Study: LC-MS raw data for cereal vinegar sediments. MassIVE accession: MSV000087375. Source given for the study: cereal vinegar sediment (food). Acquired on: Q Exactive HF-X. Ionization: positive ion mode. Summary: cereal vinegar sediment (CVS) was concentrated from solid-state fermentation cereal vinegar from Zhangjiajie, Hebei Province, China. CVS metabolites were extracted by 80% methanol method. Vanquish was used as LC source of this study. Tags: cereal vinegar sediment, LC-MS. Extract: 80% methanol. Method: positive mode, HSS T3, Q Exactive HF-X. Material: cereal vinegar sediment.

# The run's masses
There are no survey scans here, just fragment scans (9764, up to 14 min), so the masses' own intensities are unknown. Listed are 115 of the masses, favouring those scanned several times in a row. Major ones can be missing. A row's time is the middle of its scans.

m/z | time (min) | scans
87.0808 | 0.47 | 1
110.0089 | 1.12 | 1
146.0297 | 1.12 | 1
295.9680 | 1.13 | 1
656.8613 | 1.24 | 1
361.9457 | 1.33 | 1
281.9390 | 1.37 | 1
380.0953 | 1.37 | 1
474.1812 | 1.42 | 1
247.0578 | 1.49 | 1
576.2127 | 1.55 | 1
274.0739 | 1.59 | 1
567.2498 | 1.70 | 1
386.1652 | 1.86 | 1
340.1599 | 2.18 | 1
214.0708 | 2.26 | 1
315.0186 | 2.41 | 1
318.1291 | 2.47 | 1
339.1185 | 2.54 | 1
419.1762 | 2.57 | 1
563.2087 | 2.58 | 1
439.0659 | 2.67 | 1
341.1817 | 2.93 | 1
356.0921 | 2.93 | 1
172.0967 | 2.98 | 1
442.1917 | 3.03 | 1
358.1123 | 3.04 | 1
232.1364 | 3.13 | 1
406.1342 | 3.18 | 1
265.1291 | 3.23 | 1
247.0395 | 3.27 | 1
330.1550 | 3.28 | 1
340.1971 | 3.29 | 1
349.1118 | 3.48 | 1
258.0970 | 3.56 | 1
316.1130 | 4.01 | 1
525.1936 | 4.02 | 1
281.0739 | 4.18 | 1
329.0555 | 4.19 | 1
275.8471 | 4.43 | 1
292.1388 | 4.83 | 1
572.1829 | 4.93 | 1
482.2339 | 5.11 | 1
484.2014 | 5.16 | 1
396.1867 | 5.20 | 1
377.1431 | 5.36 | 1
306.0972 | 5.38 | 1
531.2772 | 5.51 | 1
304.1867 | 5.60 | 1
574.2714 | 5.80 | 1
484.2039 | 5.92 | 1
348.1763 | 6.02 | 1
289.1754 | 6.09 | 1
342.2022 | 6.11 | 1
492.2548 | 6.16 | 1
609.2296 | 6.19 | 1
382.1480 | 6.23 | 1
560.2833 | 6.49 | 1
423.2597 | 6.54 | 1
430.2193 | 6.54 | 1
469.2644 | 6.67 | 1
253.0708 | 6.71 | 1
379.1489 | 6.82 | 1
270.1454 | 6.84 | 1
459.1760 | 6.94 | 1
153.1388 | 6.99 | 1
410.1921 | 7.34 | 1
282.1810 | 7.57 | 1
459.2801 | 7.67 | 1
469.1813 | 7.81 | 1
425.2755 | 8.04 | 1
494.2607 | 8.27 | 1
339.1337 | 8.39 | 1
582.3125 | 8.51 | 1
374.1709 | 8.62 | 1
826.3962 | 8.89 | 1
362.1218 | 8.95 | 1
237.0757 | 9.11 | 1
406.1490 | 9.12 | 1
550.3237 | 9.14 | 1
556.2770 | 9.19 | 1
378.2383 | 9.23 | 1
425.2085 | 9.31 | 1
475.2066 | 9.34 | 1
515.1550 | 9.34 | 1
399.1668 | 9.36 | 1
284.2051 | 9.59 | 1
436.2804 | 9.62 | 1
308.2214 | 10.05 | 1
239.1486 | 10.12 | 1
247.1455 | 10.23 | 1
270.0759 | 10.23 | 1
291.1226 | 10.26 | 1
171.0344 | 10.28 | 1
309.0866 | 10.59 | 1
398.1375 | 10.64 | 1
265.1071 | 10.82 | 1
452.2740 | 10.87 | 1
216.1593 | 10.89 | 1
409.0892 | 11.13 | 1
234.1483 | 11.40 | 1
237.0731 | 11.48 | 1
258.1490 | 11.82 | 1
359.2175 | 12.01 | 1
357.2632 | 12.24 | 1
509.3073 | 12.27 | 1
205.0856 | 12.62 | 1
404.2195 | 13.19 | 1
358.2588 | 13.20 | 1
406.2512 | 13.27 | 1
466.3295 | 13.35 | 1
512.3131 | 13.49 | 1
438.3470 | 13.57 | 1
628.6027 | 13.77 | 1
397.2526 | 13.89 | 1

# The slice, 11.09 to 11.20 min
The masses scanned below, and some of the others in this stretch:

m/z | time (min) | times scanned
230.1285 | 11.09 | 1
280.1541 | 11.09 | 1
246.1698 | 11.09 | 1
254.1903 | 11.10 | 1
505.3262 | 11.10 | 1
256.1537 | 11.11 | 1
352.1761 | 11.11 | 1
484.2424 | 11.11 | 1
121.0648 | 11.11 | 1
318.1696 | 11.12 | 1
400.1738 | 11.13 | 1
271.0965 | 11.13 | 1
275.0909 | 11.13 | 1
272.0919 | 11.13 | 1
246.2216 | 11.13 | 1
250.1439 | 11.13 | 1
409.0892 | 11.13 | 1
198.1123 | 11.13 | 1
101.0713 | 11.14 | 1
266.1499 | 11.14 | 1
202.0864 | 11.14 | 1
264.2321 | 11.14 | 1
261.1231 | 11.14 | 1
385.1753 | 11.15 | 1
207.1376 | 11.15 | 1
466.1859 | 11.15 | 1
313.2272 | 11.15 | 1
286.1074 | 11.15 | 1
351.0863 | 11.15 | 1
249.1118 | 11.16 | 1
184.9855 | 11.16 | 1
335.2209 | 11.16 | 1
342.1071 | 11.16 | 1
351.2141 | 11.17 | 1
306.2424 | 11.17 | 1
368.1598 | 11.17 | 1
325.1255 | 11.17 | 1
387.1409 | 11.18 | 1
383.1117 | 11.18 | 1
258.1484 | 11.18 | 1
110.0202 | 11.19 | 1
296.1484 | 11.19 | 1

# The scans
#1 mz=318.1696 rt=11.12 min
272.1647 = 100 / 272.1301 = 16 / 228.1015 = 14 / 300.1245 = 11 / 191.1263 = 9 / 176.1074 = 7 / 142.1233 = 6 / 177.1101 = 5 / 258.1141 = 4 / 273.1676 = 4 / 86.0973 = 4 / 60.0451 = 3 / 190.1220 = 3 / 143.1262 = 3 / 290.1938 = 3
Ion formula C18H24NO4+; adduct and structure open.

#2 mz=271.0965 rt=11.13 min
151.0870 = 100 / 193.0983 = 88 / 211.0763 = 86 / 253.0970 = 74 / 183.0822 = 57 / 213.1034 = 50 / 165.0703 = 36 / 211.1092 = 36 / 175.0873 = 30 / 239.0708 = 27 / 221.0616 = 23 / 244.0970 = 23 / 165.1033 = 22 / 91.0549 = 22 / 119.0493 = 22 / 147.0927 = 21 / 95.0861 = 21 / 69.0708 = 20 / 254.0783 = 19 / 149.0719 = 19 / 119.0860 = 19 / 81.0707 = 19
Neutral losses: CH4O to 239.0708, C2H4O2 to 211.0763. Small ions: 165.1033 C9H13N2O+, 151.0870 C8H11N2O+, 147.0927 C9H11N2+, 119.0860 C9H11+, 95.0861 C7H11+, 91.0549 C7H7+, 81.0707 C6H9+, 69.0708 C5H9+. No formula scored well. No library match.

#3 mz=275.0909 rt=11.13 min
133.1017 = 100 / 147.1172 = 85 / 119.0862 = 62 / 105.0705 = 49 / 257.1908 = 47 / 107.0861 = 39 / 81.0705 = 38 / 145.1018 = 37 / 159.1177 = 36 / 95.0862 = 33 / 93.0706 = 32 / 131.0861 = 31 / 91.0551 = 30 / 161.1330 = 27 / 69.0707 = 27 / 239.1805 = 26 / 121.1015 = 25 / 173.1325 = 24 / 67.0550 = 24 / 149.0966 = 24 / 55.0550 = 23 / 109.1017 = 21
Ion formula probably C15H15O5+. This scan alone may not settle the call. Estimated probability 0.61.
Peaks:
  m/z 55.0550 C4H7+
  m/z 67.0550 C5H7+
  m/z 69.0707 C5H9+
  m/z 81.0705 C6H9+
  m/z 91.0551 C7H7+
  m/z 93.0706 C7H9+
  m/z 95.0862 C7H11+
  m/z 105.0705 C8H9+
  m/z 107.0861 C8H11+
  m/z 119.0862 C9H11+
  m/z 131.0861 C10H11+
  m/z 145.1018 C11H13+
  m/z 159.1177 C12H15+

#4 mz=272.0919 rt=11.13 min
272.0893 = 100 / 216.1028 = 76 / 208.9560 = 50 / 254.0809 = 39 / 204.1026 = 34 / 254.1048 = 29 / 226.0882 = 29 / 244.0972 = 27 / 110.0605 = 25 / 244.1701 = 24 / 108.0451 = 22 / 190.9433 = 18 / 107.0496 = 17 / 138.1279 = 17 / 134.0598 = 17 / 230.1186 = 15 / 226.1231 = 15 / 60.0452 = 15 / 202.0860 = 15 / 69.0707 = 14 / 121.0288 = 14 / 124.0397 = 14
Ion formula probably C15H14NO4+. Estimated probability 0.72.
Peaks:
  m/z 60.0452 C2H6NO+
  m/z 69.0707 C5H9+
  m/z 107.0496 C7H7O+
  m/z 108.0451 C6H6NO+
  m/z 110.0605 C6H8NO+
  m/z 121.0288 C7H5O2+
  m/z 124.0397 C6H6NO2+
  m/z 134.0598 C8H8NO+
  m/z 216.1028 C13H14NO2+
  m/z 226.0882 C14H12NO2+
  m/z 244.0972 C14H14NO3+

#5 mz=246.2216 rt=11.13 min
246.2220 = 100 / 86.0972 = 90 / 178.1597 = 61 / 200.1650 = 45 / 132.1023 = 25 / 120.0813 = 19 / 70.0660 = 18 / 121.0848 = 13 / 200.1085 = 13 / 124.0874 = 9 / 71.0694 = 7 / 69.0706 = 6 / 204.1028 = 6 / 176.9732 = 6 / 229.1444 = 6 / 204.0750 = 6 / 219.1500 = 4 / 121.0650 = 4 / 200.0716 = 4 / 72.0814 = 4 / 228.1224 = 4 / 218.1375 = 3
Ion formula probably C17H28N+. Estimated probability 0.80.
Peaks:
  m/z 69.0706 C5H9+
  m/z 70.0660 C4H8N+
  m/z 72.0814 C4H10N+
  m/z 86.0972 C5H12N+
  m/z 120.0813 C8H10N+
  m/z 178.1597 C12H20N+
  m/z 246.2220 C17H28N+ precursor

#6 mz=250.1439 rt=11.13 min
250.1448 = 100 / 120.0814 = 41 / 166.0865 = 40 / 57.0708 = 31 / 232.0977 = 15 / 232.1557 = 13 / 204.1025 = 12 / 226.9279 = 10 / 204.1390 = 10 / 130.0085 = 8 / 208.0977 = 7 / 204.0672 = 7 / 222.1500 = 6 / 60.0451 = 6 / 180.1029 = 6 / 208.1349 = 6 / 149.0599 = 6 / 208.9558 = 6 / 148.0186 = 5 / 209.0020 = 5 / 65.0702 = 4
Ion formula C14H20NO3+; adduct and structure open. This scan alone may not settle the call. Estimated probability 0.95.
Peaks:
  m/z 57.0708 C4H9+
  m/z 60.0451 C2H6NO+
  m/z 120.0814 C8H10N+
  m/z 149.0599 C9H9O2+
  m/z 166.0865 C9H12NO2+
  m/z 180.1029 C10H14NO2+
  m/z 204.1025 C12H14NO2+
  m/z 204.1390 C13H18NO+
  m/z 208.0977 C11H14NO3+
  m/z 208.1349 C12H18NO2+
  m/z 222.1500 C13H20NO2+
  m/z 250.1448 C14H20NO3+ precursor

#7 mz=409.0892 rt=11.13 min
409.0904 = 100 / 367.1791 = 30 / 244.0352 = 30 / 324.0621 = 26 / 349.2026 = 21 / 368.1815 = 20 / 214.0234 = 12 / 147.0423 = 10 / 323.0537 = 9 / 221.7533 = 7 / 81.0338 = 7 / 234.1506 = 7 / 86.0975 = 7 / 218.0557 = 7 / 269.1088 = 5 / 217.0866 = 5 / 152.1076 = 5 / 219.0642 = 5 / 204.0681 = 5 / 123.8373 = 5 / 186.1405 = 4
Small ions: 152.1076 C9H14NO+, 81.0338 C5H5O+. No formula scored well. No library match.

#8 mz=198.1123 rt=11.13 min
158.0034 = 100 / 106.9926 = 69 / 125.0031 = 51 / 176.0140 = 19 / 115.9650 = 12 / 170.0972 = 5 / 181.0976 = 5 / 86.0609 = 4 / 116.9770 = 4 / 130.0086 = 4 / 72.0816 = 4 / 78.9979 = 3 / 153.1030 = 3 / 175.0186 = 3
Ion formula probably C10H16NO3+. Possibly formed in the source.

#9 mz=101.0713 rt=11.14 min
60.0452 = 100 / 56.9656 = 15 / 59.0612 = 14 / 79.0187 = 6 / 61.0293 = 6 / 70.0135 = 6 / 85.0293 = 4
Ion formula probably C4H9N2O+. Estimated probability 0.88.
Peaks:
  m/z 59.0612 C2H7N2+
  m/z 60.0452 C2H6NO+

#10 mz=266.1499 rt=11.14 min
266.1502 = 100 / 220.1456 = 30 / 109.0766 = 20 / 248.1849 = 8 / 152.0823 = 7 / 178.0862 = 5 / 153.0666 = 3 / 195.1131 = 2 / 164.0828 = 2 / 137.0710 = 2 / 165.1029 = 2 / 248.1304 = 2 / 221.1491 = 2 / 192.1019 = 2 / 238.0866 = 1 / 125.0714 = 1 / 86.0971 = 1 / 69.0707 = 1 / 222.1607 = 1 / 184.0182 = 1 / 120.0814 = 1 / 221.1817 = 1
Likely formula C13H19N3O3 ([M+H]+, ion C13H20N3O3+). Estimated probability 0.87. Likely class: Carboxylic acids and derivatives.
Peaks:
  m/z 69.0707 C5H9+
  m/z 86.0971 C5H12N+
  m/z 109.0766 C6H9N2+
  m/z 120.0814 C8H10N+
  m/z 125.0714 C6H9N2O+
  m/z 137.0710 C7H9N2O+
  m/z 152.0823 C7H10N3O+
  m/z 153.0666 C7H9N2O2+
  m/z 164.0828 C8H10N3O+
  m/z 165.1029 C9H13N2O+
  m/z 178.0862 C10H12NO2+
  m/z 192.1019 C11H14NO2+
  m/z 195.1131 C10H15N2O2+
  m/z 220.1456 C12H18N3O+
  m/z 222.1607 C12H20N3O+
  m/z 266.1502 C13H20N3O3+ precursor

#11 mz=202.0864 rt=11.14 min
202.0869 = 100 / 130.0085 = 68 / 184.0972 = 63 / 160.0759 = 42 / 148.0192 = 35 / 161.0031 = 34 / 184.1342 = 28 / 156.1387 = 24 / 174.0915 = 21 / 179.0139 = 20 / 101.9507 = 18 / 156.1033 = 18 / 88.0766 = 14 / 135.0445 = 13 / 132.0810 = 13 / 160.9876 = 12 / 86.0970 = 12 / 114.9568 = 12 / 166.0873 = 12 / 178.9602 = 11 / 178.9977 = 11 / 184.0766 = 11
Ion formula probably C12H12NO2+. The call may need more than this one scan.

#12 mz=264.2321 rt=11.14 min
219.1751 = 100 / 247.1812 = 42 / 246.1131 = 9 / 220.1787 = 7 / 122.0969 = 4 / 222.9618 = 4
Ion formula probably C17H30NO+. Estimated probability 0.66. Likely class: Benzene and substituted derivatives.
Peaks:
  m/z 122.0969 C8H12N+
  m/z 219.1751 C15H23O+

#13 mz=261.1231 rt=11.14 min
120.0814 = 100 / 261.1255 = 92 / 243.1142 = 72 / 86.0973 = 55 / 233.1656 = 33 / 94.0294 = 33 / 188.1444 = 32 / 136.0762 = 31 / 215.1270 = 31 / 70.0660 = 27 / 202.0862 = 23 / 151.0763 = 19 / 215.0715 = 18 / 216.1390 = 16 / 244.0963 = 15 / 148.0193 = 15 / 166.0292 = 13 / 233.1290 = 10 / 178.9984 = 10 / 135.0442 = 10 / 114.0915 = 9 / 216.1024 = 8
[M+H]+ of C14H16N2O3; probably cyclo(tyrosyl-prolyl), O=C1NC(Cc2ccc(O)cc2)C(=O)N2CCCC12 or a near isomer. Estimated probability 0.71. Likely class: Carboxylic acids and derivatives.
Peaks:
  m/z 70.0660 C4H8N+
  m/z 86.0973 C5H12N+
  m/z 94.0294 C5H4NO+
  m/z 114.0915 C6H12NO+
  m/z 120.0814 C8H10N+
  m/z 135.0442 C8H7O2+
  m/z 136.0762 C8H10NO+
  m/z 151.0763 C9H11O2+
  m/z 202.0862 C12H12NO2+
  m/z 215.0715 C13H11O3+
  m/z 216.1024 C13H14NO2+
  m/z 233.1290 C13H17N2O2+
  m/z 243.1142 C14H15N2O2+
  m/z 261.1255 C14H17N2O3+ precursor
Chance of each structure for C14H16N2O3 [M+H]+:
  cyclo(tyrosyl-prolyl), O=C1NC(Cc2ccc(O)cc2)C(=O)N2CCCC12, p=10%
  none of these, p=90%

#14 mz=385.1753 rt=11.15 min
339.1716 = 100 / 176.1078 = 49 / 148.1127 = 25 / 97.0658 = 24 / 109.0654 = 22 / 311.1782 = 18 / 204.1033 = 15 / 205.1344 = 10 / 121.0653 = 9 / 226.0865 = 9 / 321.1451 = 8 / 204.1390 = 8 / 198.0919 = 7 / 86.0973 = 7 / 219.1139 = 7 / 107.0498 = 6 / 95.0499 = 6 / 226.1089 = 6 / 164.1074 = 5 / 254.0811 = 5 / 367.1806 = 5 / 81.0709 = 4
Likely formula C21H24N2O5 ([M+H]+, ion C21H25N2O5+). Estimated probability 0.83.
Peaks:
  m/z 86.0973 C5H12N+
  m/z 95.0499 C6H7O+
  m/z 97.0658 C6H9O+
  m/z 107.0498 C7H7O+
  m/z 109.0654 C7H9O+
  m/z 121.0653 C8H9O+
  m/z 148.1127 C10H14N+
  m/z 164.1074 C10H14NO+
  m/z 176.1078 C11H14NO+
  m/z 198.0919 C13H12NO+
  m/z 204.1033 C12H14NO2+
  m/z 204.1390 C13H18NO+
  m/z 205.1344 C12H17N2O+
  m/z 219.1139 C12H15N2O2+
  m/z 226.0865 C14H12NO2+
  m/z 226.1089 C11H16NO4+
  m/z 321.1451 C16H21N2O5+
  m/z 339.1716 C20H23N2O3+

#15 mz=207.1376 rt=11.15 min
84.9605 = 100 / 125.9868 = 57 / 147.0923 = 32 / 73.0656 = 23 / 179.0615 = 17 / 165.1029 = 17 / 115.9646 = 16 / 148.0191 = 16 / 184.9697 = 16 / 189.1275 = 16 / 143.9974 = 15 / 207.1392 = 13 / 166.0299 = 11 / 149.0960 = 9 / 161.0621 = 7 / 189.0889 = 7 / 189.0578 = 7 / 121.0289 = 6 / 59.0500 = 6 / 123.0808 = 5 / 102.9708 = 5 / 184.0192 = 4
Ion formula probably C13H19O2+. Much of the strong signal is not assigned to this ion.

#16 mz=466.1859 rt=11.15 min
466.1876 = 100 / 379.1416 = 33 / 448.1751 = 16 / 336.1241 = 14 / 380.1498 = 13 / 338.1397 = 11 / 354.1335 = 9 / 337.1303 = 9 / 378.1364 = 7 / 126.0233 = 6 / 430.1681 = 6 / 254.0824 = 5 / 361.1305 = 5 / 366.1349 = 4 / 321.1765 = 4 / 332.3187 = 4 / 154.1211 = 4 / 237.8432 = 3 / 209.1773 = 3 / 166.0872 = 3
Ion formula probably C26H28NO7+.

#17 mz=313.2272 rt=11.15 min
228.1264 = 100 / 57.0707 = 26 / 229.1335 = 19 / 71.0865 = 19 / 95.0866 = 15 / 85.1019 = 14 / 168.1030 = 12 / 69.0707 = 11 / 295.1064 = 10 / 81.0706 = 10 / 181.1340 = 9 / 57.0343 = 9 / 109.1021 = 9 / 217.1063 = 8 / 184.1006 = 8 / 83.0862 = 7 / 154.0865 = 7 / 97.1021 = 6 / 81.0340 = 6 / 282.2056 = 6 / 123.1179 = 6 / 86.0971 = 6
Small ions: 123.1179 C9H15+, 109.1021 C8H13+, 97.1021 C7H13+, 86.0971 C5H12N+, 85.1019 C6H13+, 83.0862 C6H11+, 81.0706 C6H9+, 81.0340 C5H5O+, 69.0707 C5H9+, 57.0343 C3H5O+. Tentative formulas, best first: C20H29N2O+, score 0.41. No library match.

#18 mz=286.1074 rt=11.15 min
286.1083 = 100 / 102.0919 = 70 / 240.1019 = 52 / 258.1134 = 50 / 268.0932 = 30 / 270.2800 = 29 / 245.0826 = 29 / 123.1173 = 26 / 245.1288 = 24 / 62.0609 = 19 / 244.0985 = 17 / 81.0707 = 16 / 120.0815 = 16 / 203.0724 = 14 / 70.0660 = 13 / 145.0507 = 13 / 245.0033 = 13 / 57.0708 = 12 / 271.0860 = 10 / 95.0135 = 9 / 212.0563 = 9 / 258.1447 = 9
Ion formula C16H16NO4+; adduct and structure open.

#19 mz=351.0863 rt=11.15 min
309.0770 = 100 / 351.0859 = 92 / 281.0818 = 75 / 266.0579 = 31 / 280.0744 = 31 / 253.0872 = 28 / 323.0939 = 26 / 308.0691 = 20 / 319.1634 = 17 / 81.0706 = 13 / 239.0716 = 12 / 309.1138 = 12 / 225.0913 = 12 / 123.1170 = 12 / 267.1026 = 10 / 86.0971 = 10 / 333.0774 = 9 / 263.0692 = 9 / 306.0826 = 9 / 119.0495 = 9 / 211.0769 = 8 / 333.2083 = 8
Ion formula C20H15O6+; adduct and structure open. Estimated probability 1.00.
Peaks:
  m/z 119.0495 C8H7O+
  m/z 211.0769 C14H11O2+
  m/z 239.0716 C15H11O3+
  m/z 253.0872 C16H13O3+
  m/z 266.0579 C16H10O4+•
  m/z 267.1026 C17H15O3+
  m/z 280.0744 C17H12O4+•
  m/z 281.0818 C17H13O4+
  m/z 308.0691 C18H12O5+•
  m/z 309.0770 C18H13O5+
  m/z 323.0939 C19H15O5+
  m/z 333.0774 C20H13O5+
  m/z 351.0859 C20H15O6+ precursor

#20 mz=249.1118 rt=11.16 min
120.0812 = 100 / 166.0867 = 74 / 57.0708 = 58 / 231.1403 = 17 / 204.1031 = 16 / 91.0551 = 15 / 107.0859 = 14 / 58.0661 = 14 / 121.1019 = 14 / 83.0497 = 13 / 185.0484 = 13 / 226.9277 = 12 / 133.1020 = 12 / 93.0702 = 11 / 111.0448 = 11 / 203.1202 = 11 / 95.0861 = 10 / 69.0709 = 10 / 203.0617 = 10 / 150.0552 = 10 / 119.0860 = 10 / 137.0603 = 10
Small ions: 133.1020 C10H13+, 121.1019 C9H13+, 120.0812 C8H10N+, 119.0860 C9H11+, 111.0448 C6H7O2+, 107.0859 C8H11+, 95.0861 C7H11+, 93.0702 C7H9+, 91.0551 C7H7+, 83.0497 C5H7O+. No formula scored well. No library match.

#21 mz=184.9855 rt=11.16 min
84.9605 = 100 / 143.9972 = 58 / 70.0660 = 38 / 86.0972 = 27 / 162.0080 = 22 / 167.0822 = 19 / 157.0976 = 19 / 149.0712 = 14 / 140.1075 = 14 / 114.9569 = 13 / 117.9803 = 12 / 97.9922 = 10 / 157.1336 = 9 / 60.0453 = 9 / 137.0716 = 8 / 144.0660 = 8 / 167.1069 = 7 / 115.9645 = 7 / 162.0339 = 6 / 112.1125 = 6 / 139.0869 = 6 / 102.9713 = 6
No formula scored well. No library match.

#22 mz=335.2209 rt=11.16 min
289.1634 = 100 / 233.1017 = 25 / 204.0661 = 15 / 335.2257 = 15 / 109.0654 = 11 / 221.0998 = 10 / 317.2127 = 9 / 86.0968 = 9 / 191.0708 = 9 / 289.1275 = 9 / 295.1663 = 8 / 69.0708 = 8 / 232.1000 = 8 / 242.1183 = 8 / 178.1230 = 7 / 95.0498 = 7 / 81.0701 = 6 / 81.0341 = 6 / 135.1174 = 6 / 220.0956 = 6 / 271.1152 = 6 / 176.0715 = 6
Ion formula probably C20H31O4+. Much of the strong signal is not assigned to this ion.

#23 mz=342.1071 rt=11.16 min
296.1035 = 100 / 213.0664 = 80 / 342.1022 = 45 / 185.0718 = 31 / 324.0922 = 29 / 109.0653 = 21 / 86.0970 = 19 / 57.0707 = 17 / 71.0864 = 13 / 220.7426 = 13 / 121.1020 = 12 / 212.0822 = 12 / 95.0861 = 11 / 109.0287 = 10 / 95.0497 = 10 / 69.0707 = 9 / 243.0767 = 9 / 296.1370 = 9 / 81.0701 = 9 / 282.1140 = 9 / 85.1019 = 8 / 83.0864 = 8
Neutral losses: CH2O2 to 296.1035, C5H7NO3 to 213.0664. Small ions: 121.1020 C9H13+, 109.0653 C7H9O+, 109.0287 C6H5O2+, 95.0861 C7H11+, 95.0497 C6H7O+, 86.0970 C5H12N+, 85.1019 C6H13+, 83.0864 C6H11+, 81.0701 C6H9+, 71.0864 C5H11+, 69.0707 C5H9+, 57.0707 C4H9+. Tentative formulas, best first: C17H16N3O5+, score 0.19. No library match.

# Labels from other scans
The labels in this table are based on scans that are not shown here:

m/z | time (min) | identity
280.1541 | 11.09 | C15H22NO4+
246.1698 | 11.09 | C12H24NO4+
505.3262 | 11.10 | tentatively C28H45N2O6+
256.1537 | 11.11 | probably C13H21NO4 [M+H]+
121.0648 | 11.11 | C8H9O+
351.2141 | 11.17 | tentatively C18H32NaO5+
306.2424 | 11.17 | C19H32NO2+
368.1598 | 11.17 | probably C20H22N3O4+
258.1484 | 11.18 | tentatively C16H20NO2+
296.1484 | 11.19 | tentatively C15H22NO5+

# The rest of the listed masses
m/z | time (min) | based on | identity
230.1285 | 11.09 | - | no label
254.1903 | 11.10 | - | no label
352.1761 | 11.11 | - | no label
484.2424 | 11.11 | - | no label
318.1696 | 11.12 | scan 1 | probably C18H24NO4+
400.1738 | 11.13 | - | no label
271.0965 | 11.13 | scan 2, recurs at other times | no label (perhaps background, or a peak's tail)
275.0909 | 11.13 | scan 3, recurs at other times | tentatively C15H15O5+ (perhaps background, or a peak's tail)
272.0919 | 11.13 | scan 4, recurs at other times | tentatively C15H14NO4+ (perhaps background, or a peak's tail)
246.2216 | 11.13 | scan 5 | tentatively C17H28N+
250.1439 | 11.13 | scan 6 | probably C14H20NO3+
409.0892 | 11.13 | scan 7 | no label
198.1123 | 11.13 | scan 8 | tentatively C10H16NO3+
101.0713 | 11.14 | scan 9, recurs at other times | tentatively C4H9N2O+ (perhaps background, or a peak's tail)
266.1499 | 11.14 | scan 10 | probably C13H19N3O3 [M+H]+
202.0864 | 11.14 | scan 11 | tentatively C12H12NO2+
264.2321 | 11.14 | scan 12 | tentatively C17H30NO+
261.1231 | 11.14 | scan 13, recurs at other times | likely cyclo(tyrosyl-prolyl) or an isomer, C14H16N2O3 [M+H]+ (perhaps background, or a peak's tail)
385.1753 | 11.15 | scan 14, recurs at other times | probably C21H24N2O5 [M+H]+ (perhaps background, or a peak's tail)
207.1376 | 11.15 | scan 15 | tentatively C13H19O2+ (the spectrum may be mixed)
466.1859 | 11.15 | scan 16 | tentatively C26H28NO7+
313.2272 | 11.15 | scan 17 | no label
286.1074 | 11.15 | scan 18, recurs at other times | probably C16H16NO4+ (perhaps background, or a peak's tail)
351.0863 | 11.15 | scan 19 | C20H15O6+
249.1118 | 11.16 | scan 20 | no label
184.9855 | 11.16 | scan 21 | no label
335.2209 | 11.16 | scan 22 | tentatively C20H31O4+ (the spectrum may be mixed)
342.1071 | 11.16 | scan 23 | no label
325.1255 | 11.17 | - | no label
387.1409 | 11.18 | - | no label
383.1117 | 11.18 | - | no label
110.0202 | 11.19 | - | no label